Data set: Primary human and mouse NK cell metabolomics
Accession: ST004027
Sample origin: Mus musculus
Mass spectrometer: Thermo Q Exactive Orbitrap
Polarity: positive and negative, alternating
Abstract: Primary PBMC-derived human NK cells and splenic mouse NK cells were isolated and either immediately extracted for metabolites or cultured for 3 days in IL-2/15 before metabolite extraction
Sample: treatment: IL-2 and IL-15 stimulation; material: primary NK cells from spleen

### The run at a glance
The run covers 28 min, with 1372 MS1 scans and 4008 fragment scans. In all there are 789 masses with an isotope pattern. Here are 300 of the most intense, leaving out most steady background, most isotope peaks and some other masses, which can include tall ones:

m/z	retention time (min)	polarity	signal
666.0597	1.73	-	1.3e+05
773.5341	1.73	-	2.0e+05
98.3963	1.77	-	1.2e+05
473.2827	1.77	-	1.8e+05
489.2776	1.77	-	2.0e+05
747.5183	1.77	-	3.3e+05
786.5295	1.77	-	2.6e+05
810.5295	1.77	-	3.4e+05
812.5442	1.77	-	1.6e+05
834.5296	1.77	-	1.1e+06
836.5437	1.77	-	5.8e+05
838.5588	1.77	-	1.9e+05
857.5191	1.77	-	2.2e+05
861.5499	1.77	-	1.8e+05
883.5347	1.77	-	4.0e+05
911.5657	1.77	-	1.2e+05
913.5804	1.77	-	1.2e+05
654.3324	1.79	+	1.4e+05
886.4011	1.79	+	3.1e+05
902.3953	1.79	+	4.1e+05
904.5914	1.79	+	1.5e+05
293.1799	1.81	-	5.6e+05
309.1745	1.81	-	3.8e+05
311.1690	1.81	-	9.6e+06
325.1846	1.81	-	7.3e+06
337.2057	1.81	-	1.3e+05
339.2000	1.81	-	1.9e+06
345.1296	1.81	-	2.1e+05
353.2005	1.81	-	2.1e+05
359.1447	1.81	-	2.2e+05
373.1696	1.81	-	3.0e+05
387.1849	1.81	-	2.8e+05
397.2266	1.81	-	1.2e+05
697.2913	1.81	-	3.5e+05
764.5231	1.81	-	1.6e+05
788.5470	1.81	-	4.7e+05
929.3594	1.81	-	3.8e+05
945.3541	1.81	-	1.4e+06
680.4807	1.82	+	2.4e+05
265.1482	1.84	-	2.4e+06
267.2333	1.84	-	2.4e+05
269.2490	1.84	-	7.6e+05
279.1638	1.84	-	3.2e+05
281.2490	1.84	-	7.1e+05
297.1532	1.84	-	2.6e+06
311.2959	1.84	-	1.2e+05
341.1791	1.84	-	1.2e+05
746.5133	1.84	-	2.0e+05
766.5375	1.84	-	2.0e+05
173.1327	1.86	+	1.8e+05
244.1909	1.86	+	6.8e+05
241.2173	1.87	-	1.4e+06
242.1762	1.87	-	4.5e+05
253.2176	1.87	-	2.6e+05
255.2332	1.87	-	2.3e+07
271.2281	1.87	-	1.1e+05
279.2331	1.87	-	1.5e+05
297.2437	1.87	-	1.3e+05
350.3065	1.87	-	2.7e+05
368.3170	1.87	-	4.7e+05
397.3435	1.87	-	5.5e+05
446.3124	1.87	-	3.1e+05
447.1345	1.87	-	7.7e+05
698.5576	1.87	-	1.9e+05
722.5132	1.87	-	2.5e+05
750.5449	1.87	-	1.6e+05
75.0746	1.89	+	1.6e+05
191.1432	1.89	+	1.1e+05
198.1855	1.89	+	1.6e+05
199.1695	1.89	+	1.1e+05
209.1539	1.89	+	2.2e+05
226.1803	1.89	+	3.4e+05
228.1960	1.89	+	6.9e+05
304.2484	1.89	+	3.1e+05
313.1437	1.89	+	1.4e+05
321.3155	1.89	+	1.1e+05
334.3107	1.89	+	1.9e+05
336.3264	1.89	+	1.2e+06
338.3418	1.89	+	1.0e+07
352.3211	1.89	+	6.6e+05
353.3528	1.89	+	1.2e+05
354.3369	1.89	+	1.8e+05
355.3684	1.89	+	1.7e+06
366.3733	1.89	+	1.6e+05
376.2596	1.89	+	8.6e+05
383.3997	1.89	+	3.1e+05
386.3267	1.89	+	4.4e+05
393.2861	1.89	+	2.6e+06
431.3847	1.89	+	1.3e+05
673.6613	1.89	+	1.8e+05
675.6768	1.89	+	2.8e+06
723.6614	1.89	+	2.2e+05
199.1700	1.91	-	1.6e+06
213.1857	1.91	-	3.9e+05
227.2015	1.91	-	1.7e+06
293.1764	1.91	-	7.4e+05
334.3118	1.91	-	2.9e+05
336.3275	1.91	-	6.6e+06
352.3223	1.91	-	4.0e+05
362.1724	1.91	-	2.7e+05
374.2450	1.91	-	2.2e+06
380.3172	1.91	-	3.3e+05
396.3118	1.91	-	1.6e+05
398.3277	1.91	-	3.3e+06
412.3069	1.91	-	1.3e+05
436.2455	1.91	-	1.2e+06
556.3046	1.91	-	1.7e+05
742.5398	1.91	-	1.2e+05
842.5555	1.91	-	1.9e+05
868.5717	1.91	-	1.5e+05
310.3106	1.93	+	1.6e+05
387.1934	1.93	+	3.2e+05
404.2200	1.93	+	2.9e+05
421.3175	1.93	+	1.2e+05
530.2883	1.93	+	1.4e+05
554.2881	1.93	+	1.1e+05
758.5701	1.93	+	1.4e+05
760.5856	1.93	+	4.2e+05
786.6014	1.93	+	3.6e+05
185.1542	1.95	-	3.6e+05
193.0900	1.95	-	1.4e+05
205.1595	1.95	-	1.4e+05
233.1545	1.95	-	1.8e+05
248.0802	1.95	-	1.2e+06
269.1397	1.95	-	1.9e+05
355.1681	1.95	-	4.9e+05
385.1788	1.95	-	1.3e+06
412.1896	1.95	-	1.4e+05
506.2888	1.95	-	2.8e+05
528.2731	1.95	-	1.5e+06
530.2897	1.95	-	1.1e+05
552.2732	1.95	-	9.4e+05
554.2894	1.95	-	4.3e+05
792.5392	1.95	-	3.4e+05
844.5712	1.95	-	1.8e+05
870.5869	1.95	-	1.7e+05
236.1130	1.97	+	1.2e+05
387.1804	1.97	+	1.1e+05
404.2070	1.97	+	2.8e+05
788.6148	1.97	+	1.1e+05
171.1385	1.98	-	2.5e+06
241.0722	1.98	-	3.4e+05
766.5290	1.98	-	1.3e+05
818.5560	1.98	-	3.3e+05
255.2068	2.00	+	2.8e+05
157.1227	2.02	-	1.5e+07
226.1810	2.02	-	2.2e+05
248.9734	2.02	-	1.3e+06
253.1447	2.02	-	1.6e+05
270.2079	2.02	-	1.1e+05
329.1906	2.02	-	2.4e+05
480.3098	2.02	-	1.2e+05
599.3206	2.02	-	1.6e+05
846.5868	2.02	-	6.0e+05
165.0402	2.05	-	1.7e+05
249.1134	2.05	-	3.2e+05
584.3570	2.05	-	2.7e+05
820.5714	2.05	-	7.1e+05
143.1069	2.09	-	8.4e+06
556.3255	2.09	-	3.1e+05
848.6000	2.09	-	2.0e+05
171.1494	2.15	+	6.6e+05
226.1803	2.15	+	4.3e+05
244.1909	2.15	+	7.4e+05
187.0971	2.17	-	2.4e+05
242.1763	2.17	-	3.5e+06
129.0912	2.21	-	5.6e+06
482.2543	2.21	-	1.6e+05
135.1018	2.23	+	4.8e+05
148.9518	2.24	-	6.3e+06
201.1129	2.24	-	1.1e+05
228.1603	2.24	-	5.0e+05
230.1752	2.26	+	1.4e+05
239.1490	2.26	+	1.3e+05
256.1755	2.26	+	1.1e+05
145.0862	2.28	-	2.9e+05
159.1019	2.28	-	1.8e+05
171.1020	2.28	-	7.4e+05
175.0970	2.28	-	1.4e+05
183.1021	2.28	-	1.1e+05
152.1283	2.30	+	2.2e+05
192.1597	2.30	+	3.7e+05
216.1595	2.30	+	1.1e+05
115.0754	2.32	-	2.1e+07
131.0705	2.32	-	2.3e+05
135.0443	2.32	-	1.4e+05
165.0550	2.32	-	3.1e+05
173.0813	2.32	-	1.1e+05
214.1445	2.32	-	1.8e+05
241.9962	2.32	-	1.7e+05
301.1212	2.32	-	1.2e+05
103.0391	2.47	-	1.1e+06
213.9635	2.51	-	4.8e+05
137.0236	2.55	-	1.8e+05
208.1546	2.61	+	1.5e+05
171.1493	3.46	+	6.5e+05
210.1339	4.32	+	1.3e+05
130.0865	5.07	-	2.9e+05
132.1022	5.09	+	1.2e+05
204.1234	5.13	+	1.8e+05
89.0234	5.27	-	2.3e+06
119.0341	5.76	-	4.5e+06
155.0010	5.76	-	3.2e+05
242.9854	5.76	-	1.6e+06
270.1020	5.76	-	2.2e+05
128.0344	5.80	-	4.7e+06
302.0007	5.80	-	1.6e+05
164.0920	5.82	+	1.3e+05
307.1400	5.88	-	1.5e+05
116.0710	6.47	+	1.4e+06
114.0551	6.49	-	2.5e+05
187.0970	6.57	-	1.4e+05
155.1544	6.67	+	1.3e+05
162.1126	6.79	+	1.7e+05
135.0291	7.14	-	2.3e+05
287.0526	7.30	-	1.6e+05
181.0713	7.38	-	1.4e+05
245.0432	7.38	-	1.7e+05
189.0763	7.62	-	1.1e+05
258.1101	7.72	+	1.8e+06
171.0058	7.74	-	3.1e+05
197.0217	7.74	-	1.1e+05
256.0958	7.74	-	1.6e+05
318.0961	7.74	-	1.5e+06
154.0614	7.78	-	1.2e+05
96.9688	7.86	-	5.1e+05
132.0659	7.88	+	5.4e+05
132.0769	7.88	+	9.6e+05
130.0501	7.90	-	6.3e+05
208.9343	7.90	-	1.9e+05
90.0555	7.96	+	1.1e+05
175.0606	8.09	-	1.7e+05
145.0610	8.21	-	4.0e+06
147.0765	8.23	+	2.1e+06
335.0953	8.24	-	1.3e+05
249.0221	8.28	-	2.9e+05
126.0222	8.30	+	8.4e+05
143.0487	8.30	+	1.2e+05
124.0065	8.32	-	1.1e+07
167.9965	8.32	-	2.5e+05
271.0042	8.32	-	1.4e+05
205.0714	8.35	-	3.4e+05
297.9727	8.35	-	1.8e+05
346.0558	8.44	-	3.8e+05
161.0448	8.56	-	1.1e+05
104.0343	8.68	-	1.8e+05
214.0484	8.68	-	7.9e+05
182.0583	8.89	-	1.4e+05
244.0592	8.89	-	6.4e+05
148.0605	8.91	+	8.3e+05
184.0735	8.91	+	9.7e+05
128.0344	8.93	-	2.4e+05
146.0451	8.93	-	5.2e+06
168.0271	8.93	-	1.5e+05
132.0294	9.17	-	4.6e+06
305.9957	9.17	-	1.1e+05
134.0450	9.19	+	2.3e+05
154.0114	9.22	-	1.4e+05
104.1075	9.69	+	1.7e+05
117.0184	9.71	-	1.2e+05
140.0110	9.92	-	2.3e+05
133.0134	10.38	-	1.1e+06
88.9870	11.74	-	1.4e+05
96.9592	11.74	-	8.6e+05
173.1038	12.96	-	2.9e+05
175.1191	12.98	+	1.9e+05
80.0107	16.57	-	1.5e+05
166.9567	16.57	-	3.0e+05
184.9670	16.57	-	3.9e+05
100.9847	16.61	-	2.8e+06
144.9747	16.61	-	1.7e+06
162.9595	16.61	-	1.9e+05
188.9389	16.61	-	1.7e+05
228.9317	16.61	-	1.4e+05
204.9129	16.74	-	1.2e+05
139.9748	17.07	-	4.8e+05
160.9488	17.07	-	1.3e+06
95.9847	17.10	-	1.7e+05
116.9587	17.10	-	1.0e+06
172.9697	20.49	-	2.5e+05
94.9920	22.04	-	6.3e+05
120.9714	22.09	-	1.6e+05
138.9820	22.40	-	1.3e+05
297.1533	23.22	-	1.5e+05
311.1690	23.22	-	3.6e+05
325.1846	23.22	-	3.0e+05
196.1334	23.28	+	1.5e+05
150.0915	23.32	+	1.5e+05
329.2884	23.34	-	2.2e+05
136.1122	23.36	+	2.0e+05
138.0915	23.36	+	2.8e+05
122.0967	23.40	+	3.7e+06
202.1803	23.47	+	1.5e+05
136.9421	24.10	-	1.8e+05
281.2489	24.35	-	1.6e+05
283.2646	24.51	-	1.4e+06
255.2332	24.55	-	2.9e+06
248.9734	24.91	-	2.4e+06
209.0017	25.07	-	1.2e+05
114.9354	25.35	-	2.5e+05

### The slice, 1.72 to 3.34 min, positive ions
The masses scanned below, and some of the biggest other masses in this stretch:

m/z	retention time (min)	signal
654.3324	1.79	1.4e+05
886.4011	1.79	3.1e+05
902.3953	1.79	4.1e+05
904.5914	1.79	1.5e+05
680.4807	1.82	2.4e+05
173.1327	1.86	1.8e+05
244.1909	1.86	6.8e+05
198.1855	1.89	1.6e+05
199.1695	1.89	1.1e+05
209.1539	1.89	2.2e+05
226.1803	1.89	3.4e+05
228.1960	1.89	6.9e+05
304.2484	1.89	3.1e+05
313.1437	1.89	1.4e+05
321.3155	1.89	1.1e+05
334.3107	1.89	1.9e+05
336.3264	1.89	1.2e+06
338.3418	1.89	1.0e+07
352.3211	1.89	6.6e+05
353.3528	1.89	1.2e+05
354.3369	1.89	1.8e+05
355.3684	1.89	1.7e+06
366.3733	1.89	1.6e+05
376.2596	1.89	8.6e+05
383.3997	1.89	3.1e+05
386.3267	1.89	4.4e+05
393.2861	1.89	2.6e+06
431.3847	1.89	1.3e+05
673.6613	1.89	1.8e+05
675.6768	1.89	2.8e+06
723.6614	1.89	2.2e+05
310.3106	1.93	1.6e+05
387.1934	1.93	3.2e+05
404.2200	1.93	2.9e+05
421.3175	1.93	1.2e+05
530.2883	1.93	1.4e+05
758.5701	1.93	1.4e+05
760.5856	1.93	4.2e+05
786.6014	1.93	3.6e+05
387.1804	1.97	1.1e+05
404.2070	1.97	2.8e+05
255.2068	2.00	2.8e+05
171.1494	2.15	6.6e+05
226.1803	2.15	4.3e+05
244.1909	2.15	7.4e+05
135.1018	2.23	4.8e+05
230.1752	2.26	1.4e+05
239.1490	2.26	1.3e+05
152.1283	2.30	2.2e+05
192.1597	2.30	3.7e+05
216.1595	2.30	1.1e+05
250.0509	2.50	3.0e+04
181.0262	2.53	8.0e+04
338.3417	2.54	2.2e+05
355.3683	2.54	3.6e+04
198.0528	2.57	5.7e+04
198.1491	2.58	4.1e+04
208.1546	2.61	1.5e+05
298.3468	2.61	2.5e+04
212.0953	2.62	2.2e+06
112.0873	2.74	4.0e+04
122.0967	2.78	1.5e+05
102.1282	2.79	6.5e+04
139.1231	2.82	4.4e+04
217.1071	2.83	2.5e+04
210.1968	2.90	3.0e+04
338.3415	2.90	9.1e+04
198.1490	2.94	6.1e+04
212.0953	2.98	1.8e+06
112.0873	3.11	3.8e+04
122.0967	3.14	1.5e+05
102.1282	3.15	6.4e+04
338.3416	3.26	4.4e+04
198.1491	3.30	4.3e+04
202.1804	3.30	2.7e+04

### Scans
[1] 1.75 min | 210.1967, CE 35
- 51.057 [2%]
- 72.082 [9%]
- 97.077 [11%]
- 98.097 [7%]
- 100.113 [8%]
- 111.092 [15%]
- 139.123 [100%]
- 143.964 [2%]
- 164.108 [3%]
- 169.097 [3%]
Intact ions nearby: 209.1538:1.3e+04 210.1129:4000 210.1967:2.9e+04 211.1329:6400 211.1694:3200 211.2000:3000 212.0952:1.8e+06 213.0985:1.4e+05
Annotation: The ion is C12H24N3+.
Fragment ions: 72.082 = C4H10N+; 97.077 = C5H9N2+; 98.097 = C6H12N+; 100.113 = C6H14N+; 111.092 = C6H11N2+ (loss of C6H13N); 139.123 = C8H15N2+ (loss of C4H9N)

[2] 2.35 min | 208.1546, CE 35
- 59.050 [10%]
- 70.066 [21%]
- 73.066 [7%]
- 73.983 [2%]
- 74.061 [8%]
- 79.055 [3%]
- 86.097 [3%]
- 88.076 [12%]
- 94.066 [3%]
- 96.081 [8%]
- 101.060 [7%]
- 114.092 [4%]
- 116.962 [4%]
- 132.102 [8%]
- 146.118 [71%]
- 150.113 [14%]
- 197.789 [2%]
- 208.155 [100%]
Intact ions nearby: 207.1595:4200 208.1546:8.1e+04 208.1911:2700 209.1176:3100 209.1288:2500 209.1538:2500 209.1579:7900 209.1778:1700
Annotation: The ion is C9H22NO4+.
Chance of each structure for C9H22NO4 [M]+: tris(2-hydroxyethyl)-(2-hydroxypropyl)azanium, CC(O)C[N+](CCO)(CCO)CCO (0.19); none of these (0.81)
Fragment ions: 59.050 = C3H7O+; 70.066 = C4H8N+; 73.066 = C4H9O+; 74.061 = C3H8NO+; 86.097 = C5H12N+; 88.076 = C4H10NO+; 94.066 = C6H8N+; 96.081 = C6H10N+; 101.060 = C5H9O2+; 114.092 = C6H12NO+; 132.102 = C6H14NO2+ (loss of C3H8O2); 146.118 = C7H16NO2+ (loss of C2H6O2); 150.113 = C6H16NO3+ (loss of C3H6O); 208.155 = C9H22NO4+ (precursor)

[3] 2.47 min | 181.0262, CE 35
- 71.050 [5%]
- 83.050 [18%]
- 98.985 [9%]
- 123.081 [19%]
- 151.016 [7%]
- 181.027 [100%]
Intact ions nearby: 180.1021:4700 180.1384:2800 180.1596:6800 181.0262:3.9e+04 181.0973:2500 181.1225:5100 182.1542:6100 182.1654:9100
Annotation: Best ion formula, uncertain: C5H10O5P+.
Fragment ions: 71.050 = C4H7O+; 83.050 = C5H7O+ (loss of H3PO4); 98.985 = H4O4P+ (loss of C5H6O); 151.016 = C4H8O4P+ (loss of CH2O); 181.027 = C5H10O5P+ (precursor)

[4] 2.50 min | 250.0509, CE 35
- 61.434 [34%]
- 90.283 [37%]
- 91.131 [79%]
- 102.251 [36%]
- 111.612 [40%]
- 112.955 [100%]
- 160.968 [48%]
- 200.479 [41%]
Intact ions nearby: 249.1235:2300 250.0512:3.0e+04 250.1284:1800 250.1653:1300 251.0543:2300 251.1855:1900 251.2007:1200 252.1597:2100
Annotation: Best ion formula, uncertain: C7H17KNO4S+. Another ion of the same compound would help confirm this. Much of the strong signal is not assigned to this ion.

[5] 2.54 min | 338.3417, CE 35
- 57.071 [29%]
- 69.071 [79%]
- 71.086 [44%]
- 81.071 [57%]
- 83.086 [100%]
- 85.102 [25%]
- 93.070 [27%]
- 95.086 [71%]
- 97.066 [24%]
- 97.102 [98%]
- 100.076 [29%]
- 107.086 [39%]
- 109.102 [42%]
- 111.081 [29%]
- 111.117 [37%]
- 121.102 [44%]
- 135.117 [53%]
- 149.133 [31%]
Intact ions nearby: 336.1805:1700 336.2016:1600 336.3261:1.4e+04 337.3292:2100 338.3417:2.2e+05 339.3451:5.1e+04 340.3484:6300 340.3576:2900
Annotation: Likely formula C22H43NO ([M+H]+, ion C22H44NO+).
Fragment ions: 57.071 = C4H9+; 69.071 = C5H9+; 71.086 = C5H11+; 81.071 = C6H9+; 83.086 = C6H11+; 85.102 = C6H13+; 93.070 = C7H9+; 95.086 = C7H11+; 97.066 = C6H9O+; 97.102 = C7H13+; 100.076 = C5H10NO+; 107.086 = C8H11+; 109.102 = C8H13+; 111.081 = C7H11O+; 111.117 = C8H15+; 121.102 = C9H13+; 135.117 = C10H15+; 149.133 = C11H17+

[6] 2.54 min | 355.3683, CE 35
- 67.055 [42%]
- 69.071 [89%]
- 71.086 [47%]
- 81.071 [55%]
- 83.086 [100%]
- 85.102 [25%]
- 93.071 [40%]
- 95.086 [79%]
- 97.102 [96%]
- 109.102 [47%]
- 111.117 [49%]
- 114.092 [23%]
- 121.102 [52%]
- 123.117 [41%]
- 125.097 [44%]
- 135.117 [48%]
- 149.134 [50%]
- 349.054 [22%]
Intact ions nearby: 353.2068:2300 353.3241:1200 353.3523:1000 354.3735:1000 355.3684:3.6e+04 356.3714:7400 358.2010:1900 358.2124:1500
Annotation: The ion is C22H47N2O+.
Fragment ions: 67.055 = C5H7+; 69.071 = C5H9+; 71.086 = C5H11+; 81.071 = C6H9+; 83.086 = C6H11+; 85.102 = C6H13+; 93.071 = C7H9+; 95.086 = C7H11+; 97.102 = C7H13+; 109.102 = C8H13+; 111.117 = C8H15+; 114.092 = C6H12NO+; 121.102 = C9H13+; 123.117 = C9H15+; 125.097 = C8H13O+; 135.117 = C10H15+; 149.134 = C11H17+

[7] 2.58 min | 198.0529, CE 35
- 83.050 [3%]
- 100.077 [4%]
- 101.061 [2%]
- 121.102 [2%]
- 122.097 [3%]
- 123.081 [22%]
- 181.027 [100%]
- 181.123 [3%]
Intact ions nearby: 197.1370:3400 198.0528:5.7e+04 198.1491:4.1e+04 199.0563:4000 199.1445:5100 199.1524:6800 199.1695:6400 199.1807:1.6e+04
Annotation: Best ion formula, uncertain: C5H13NO5P+. The call may need more than this one scan.
Chance of each structure for C5H9O5P [M+NH4]+: O=P12OCC(CO)(CO1)CO2 (0.20); none of these (0.80)
Fragment ions: 181.027 = C5H10O5P+ (loss of NH3)

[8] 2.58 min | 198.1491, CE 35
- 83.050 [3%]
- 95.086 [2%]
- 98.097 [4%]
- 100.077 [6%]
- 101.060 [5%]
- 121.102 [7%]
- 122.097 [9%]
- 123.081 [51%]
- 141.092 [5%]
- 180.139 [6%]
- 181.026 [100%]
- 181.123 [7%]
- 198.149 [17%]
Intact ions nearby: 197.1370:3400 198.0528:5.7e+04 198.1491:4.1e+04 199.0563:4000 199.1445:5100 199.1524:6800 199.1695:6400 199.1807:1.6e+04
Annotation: The ion is C11H20NO2+. Much of the strong signal is not assigned to this ion. The spectrum may be mixed.

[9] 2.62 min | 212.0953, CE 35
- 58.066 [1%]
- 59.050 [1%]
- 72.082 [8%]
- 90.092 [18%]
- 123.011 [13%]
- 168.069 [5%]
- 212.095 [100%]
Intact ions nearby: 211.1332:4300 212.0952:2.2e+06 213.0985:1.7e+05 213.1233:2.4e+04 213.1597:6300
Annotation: The ion is C7H18NO4S+. Likely class: Organic sulfonic acids and derivatives.
Fragment ions: 72.082 = C4H10N+; 90.092 = C4H12NO+; 123.011 = C3H7O3S+ (loss of C4H11NO); 168.069 = C5H14NO3S+ (loss of C2H4O); 212.095 = C7H18NO4S+ (precursor)

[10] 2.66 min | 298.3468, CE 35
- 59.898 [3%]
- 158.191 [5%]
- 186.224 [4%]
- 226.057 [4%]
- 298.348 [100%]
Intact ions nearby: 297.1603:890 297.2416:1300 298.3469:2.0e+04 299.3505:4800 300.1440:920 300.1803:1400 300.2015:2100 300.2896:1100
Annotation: The ion is C20H44N+. Likely class: Organonitrogen compounds.
Fragment ions: 158.191 = C10H24N+; 186.224 = C12H28N+; 298.348 = C20H44N+ (precursor)

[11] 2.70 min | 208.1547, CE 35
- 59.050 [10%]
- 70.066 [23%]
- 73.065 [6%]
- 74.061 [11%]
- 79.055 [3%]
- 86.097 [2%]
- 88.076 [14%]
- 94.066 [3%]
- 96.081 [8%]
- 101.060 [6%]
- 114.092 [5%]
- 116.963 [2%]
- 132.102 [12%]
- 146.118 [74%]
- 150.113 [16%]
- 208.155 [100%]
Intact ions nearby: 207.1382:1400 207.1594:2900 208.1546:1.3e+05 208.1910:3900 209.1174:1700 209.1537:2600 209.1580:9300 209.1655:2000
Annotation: The ion is C9H22NO4+.
Chance of each structure for C9H22NO4 [M]+: tris(2-hydroxyethyl)-(2-hydroxypropyl)azanium, CC(O)C[N+](CCO)(CCO)CCO (0.19); none of these (0.81)
Fragment ions: 59.050 = C3H7O+; 70.066 = C4H8N+; 73.065 = C4H9O+; 74.061 = C3H8NO+; 88.076 = C4H10NO+; 94.066 = C6H8N+; 96.081 = C6H10N+; 101.060 = C5H9O2+; 114.092 = C6H12NO+; 132.102 = C6H14NO2+ (loss of C3H8O2); 146.118 = C7H16NO2+ (loss of C2H6O2); 150.113 = C6H16NO3+ (loss of C3H6O); 208.155 = C9H22NO4+ (precursor)

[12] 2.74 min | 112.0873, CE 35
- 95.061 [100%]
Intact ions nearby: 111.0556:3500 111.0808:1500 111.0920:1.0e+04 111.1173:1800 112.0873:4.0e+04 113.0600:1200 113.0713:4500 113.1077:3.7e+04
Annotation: Histamine, NCCc1c[nH]cn1 or a close isomer (C5H9N3, [M+H]+). Likely class: Organonitrogen compounds.
Chance of each structure for C5H9N3 [M+H]+: Histamine, NCCc1c[nH]cn1 (0.48); none of these (0.52)
Fragment ions: 95.061 = C5H7N2+ (loss of NH3)

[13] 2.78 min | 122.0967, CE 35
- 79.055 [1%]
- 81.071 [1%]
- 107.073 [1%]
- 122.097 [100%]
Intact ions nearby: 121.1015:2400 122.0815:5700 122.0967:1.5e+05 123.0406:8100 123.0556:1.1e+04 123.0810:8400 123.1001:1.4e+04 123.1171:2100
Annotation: The ion is C8H12N+.
Fragment ions: 79.055 = C6H7+ (loss of C2H5N); 81.071 = C6H9+ (loss of C2H3N); 122.097 = C8H12N+ (precursor)

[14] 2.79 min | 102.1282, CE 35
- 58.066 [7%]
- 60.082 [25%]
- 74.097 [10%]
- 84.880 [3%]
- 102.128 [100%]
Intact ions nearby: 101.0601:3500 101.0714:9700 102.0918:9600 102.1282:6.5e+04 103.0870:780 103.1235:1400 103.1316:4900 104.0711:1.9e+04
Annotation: The ion is C6H16N+. Likely class: Organonitrogen compounds.
Fragment ions: 58.066 = C3H8N+ (loss of C3H8); 60.082 = C3H10N+ (loss of C3H6); 74.097 = C4H12N+ (loss of C2H4); 102.128 = C6H16N+ (precursor)

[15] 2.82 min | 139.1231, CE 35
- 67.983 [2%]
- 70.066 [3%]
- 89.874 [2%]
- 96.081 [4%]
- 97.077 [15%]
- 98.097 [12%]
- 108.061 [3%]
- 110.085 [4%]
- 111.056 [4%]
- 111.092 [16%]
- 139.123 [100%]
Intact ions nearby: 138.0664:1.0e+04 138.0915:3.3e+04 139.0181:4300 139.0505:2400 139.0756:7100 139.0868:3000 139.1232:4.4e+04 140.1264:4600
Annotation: The ion is C8H15N2+.
Fragment ions: 70.066 = C4H8N+ (loss of C4H7N); 96.081 = C6H10N+ (loss of C2H5N); 97.077 = C5H9N2+ (loss of C3H6); 98.097 = C6H12N+ (loss of C2H3N); 111.092 = C6H11N2+ (loss of C2H4); 139.123 = C8H15N2+ (precursor)

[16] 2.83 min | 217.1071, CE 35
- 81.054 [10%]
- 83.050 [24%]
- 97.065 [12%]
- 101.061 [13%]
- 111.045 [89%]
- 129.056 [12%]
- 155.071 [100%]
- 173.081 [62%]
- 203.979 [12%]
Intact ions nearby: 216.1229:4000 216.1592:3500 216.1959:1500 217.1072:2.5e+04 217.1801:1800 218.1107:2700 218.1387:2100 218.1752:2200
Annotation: The ion is C10H17O5+.
Fragment ions: 83.050 = C5H7O+; 97.065 = C6H9O+; 101.061 = C5H9O2+; 111.045 = C6H7O2+; 129.056 = C6H9O3+ (loss of C4H8O2); 155.071 = C8H11O3+ (loss of C2H6O2); 173.081 = C8H13O4+ (loss of C2H4O)

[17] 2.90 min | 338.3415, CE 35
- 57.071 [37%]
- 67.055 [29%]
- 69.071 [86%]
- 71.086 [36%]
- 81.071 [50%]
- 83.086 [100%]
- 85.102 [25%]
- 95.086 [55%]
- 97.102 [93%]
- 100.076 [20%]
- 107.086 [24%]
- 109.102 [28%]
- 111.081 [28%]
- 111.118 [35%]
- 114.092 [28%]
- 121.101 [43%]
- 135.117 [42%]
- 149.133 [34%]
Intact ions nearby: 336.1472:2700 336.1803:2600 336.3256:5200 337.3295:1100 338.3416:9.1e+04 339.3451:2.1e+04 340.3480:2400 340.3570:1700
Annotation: C22H43NO, seen as [M+H]+: FA 22:1 amide.
Fragment ions: 57.071 = C4H9+; 67.055 = C5H7+; 69.071 = C5H9+; 71.086 = C5H11+; 81.071 = C6H9+; 83.086 = C6H11+; 85.102 = C6H13+; 95.086 = C7H11+; 97.102 = C7H13+; 100.076 = C5H10NO+; 107.086 = C8H11+; 109.102 = C8H13+; 111.081 = C7H11O+; 111.118 = C8H15+; 114.092 = C6H12NO+; 121.101 = C9H13+; 135.117 = C10H15+; 149.133 = C11H17+

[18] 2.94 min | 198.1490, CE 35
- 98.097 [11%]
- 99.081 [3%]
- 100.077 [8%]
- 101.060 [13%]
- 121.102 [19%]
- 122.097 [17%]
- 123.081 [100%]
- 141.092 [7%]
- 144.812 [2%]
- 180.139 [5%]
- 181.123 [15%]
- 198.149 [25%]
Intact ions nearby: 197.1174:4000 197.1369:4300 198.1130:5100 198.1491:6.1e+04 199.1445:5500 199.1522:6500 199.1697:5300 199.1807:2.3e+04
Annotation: The ion is C11H20NO2+.
Fragment ions: 98.097 = C6H12N+; 100.077 = C5H10NO+ (loss of C6H10O); 101.060 = C5H9O2+ (loss of C6H11N); 121.102 = C9H13+ (loss of C2H7NO2); 122.097 = C8H12N+ (loss of C3H8O2); 123.081 = C8H11O+ (loss of C3H9NO); 141.092 = C8H13O2+ (loss of C3H7N); 180.139 = C11H18NO+ (loss of H2O); 181.123 = C11H17O2+ (loss of NH3); 198.149 = C11H20NO2+ (precursor)

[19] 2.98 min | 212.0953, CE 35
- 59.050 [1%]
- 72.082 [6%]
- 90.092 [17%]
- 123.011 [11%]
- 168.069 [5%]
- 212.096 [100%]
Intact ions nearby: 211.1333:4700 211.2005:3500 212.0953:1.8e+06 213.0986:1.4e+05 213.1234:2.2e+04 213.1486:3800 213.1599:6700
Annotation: The ion is C7H18NO4S+. Likely class: Organic sulfonic acids and derivatives.
Fragment ions: 72.082 = C4H10N+; 90.092 = C4H12NO+; 123.011 = C3H7O3S+ (loss of C4H11NO); 168.069 = C5H14NO3S+ (loss of C2H4O); 212.096 = C7H18NO4S+ (precursor)

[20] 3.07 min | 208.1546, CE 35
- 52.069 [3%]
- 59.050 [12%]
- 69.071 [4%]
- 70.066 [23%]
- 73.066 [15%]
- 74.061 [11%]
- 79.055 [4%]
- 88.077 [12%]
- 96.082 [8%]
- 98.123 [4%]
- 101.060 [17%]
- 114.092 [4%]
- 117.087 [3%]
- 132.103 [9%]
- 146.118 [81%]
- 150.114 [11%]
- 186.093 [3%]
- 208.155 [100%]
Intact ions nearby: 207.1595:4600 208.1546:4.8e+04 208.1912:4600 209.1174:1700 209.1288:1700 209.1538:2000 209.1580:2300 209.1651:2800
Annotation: The ion is C9H22NO4+.
Chance of each structure for C9H22NO4 [M]+: tris(2-hydroxyethyl)-(2-hydroxypropyl)azanium, CC(O)C[N+](CCO)(CCO)CCO (0.19); none of these (0.81)
Fragment ions: 59.050 = C3H7O+; 69.071 = C5H9+; 70.066 = C4H8N+; 73.066 = C4H9O+; 74.061 = C3H8NO+; 79.055 = C6H7+; 88.077 = C4H10NO+; 96.082 = C6H10N+; 101.060 = C5H9O2+; 114.092 = C6H12NO+; 132.103 = C6H14NO2+ (loss of C3H8O2); 146.118 = C7H16NO2+ (loss of C2H6O2); 150.114 = C6H16NO3+ (loss of C3H6O); 208.155 = C9H22NO4+ (precursor)

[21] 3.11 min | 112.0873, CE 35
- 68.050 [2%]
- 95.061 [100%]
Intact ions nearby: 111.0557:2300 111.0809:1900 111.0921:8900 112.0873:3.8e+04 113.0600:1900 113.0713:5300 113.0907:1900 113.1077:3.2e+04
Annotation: Histamine, NCCc1c[nH]cn1 or a close isomer (C5H9N3, [M+H]+). Likely class: Organonitrogen compounds.
Chance of each structure for C5H9N3 [M+H]+: Histamine, NCCc1c[nH]cn1 (0.48); none of these (0.52)
Fragment ions: 95.061 = C5H7N2+ (loss of NH3)

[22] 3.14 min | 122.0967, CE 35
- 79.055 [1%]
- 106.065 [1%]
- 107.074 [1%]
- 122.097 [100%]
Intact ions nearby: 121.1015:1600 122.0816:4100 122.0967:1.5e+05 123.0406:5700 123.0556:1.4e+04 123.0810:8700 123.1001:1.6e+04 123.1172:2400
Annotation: Likely formula C8H11N ([M+H]+, ion C8H12N+). Likely class: Pyridines and derivatives.
Chance of each structure for C8H11N [M+H]+: 2,4,6-Trimethylpyridine, Cc1cc(C)nc(C)c1 (0.21); 2,3,6-trimethylpyridine, Cc1ccc(C)c(C)n1 (0.04); none of these (0.75)
Fragment ions: 79.055 = C6H7+ (loss of C2H5N); 106.065 = C7H8N+ (loss of CH4); 122.097 = C8H12N+ (precursor)

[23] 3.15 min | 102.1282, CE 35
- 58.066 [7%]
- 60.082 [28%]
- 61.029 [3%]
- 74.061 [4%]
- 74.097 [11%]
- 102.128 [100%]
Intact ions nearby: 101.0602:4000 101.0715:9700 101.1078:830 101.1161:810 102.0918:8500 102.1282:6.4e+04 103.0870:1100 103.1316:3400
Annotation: The ion is C6H16N+. Likely class: Organonitrogen compounds.
Fragment ions: 58.066 = C3H8N+ (loss of C3H8); 60.082 = C3H10N+ (loss of C3H6); 74.097 = C4H12N+ (loss of C2H4); 102.128 = C6H16N+ (precursor)

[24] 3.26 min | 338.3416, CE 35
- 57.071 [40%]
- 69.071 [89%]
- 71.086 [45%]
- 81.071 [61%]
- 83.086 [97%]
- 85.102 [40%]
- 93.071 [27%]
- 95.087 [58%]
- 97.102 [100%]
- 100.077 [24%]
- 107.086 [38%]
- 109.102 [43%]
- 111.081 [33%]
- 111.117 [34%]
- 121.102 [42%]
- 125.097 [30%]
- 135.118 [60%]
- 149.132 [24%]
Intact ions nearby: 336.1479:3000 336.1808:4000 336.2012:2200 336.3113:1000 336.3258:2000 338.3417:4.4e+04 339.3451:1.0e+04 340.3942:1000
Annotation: Best ion formula, uncertain: C22H44NO+.
Fragment ions: 57.071 = C4H9+; 69.071 = C5H9+; 71.086 = C5H11+; 81.071 = C6H9+; 83.086 = C6H11+; 85.102 = C6H13+; 93.071 = C7H9+; 95.087 = C7H11+; 97.102 = C7H13+; 100.077 = C5H10NO+; 107.086 = C8H11+; 109.102 = C8H13+; 111.081 = C7H11O+; 111.117 = C8H15+; 121.102 = C9H13+; 125.097 = C8H13O+; 135.118 = C10H15+; 149.132 = C11H17+

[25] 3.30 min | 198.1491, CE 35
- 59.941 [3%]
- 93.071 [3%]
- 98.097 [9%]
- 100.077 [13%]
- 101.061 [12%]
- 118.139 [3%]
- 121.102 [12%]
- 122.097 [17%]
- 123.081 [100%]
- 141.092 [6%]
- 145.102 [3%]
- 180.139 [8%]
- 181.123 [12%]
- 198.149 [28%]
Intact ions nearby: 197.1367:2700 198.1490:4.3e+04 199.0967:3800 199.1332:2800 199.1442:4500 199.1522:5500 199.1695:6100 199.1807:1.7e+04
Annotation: The ion is C11H20NO2+.
Fragment ions: 98.097 = C6H12N+; 100.077 = C5H10NO+ (loss of C6H10O); 101.061 = C5H9O2+ (loss of C6H11N); 121.102 = C9H13+ (loss of C2H7NO2); 122.097 = C8H12N+ (loss of C3H8O2); 123.081 = C8H11O+ (loss of C3H9NO); 141.092 = C8H13O2+ (loss of C3H7N); 180.139 = C11H18NO+ (loss of H2O); 181.123 = C11H17O2+ (loss of NH3); 198.149 = C11H20NO2+ (precursor)

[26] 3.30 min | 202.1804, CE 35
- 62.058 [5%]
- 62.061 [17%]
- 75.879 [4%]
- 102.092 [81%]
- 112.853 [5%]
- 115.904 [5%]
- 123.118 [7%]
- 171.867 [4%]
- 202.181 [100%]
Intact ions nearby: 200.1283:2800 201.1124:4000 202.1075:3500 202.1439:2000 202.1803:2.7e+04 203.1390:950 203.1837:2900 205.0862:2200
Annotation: Likely formula C11H23NO2 ([M+H]+, ion C11H24NO2+).
Chance of each structure for C11H23NO2 [M+H]+: 4-Hydroxy-1-(2-hydroxyethyl)-2,2,6,6-tetramethylpiperidine, CC1(C)CC(O)CC(C)(C)N1CCO (0.25); 1-(2-hydroxyethyl)-2,2,5,5-tetramethylpiperidin-4-ol, CC1(C)CN(CCO)C(C)(C)CC1O (0.04); 1-(2-hydroxyethyl)-2,2,6,6-tetramethylpiperidin-3-ol, CC1(C)CCC(O)C(C)(C)N1CCO (0.04); 2,2-diethyl-1-hydroxy-6,6-dimethylpiperidin-4-ol, CCC1(CC)CC(O)CC(C)(C)N1O (0.04); 1-(2-hydroxyethyl)-2,2,5,6-tetramethylpiperidin-4-ol, CC1C(O)CC(C)(C)N(CCO)C1C (0.04); none of these (0.59)
Fragment ions: 62.061 = C2H8NO+; 102.092 = C5H12NO+; 123.118 = C9H15+; 202.181 = C11H24NO2+ (precursor)

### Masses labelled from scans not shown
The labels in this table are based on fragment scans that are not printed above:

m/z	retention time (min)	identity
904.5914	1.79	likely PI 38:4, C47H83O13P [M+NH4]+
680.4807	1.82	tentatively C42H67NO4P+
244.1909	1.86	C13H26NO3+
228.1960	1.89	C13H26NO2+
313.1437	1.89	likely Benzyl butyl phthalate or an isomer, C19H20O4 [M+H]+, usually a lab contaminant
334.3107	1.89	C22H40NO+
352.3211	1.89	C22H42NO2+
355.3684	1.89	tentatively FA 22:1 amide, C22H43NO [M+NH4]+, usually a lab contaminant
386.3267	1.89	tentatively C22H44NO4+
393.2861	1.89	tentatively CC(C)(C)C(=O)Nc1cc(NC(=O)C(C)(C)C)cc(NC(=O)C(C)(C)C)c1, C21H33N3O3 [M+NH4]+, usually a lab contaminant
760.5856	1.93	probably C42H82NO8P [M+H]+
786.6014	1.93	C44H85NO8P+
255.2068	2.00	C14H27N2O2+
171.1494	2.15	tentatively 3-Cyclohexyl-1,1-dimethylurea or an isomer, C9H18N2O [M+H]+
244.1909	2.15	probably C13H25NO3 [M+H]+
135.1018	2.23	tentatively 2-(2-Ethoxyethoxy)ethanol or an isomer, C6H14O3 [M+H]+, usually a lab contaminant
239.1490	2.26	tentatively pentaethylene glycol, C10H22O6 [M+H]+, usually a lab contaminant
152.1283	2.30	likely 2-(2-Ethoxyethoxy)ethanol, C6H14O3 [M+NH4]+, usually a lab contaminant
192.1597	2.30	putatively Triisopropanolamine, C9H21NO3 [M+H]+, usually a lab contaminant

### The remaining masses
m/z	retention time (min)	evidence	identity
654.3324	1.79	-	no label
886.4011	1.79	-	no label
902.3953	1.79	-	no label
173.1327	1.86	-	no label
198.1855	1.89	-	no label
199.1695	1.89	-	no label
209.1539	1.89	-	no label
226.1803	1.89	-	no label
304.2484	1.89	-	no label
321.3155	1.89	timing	probably [M+H-NH3]+ of the molecule that gives 355.3684 (tentatively FA 22:1 amide), usually a lab contaminant
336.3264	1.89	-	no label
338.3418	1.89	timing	probably [M+H]+ of the molecule that gives 355.3684 (tentatively FA 22:1 amide), usually a lab contaminant
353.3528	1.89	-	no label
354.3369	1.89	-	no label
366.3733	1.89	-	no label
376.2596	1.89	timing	probably [M+H]+ of the molecule that gives 393.2861 (C21H33N3O3), usually a lab contaminant
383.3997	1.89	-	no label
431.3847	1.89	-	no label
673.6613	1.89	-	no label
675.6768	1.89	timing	probably [2M+H]+ of the molecule that gives 355.3684 (tentatively FA 22:1 amide), usually a lab contaminant
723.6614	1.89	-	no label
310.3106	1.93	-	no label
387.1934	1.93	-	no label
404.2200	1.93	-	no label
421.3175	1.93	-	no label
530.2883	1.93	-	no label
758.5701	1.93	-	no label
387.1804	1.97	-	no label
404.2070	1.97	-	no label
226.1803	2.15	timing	probably [M+H-H2O]+ of the molecule that gives 244.1909 (C13H25NO3)
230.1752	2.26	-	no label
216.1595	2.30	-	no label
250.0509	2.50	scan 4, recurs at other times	tentatively C7H17KNO4S+ (the spectrum may be mixed) (perhaps background, or a peak's tail)
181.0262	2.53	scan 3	tentatively C5H10O5P+
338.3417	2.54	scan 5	probably C22H43NO [M+H]+
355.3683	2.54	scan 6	C22H47N2O+
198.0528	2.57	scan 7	tentatively C5H13NO5P+
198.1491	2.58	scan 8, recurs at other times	probably C11H20NO2+ (the spectrum may be mixed) (perhaps background, or a peak's tail)
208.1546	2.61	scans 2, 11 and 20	C9H22NO4+
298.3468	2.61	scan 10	C20H44N+
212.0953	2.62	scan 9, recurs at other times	C7H18NO4S+ (perhaps background, or a peak's tail)
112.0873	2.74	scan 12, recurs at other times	Histamine or an isomer, C5H9N3 [M+H]+ (perhaps background, or a peak's tail)
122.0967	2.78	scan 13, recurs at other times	C8H12N+ (perhaps background, or a peak's tail)
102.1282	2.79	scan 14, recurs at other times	C6H16N+ (perhaps background, or a peak's tail)
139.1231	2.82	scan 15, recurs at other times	C8H15N2+ (perhaps background, or a peak's tail)
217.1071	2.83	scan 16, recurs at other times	C10H17O5+ (perhaps background, or a peak's tail)
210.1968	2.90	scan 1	C12H24N3+
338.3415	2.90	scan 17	putatively FA 22:1 amide, C22H43NO [M+H]+, usually a lab contaminant
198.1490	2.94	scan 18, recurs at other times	C11H20NO2+ (perhaps background, or a peak's tail)
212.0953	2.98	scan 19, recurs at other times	C7H18NO4S+ (perhaps background, or a peak's tail)
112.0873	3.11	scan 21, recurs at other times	Histamine or an isomer, C5H9N3 [M+H]+ (perhaps background, or a peak's tail)
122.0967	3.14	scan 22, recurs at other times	probably C8H11N [M+H]+ (perhaps background, or a peak's tail)
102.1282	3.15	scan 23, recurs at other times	C6H16N+ (perhaps background, or a peak's tail)
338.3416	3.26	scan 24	tentatively C22H44NO+
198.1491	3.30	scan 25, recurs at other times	C11H20NO2+ (perhaps background, or a peak's tail)
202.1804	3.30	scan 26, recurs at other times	probably C11H23NO2 [M+H]+ (perhaps background, or a peak's tail)

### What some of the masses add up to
- At 1.89 min, 2 masses probably come from one molecule, tentatively CC(C)(C)C(=O)Nc1cc(NC(=O)C(C)(C)C)cc(NC(=O)C(C)(C)C)c1 (C21H33N3O3), usually a lab contaminant: 393.2861 [M+NH4]+ and 376.2596 [M+H]+.
- At 1.89 min, 4 masses probably come from one molecule, tentatively FA 22:1 amide (C22H43NO), usually a lab contaminant: 355.3684 [M+NH4]+, 338.3418 [M+H]+, 675.6768 [2M+H]+ and 321.3155 [M+H-NH3]+.
- At 2.15 min, 2 masses probably come from one molecule, C13H25NO3: 244.1909 [M+H]+ and 226.1803 [M+H-H2O]+.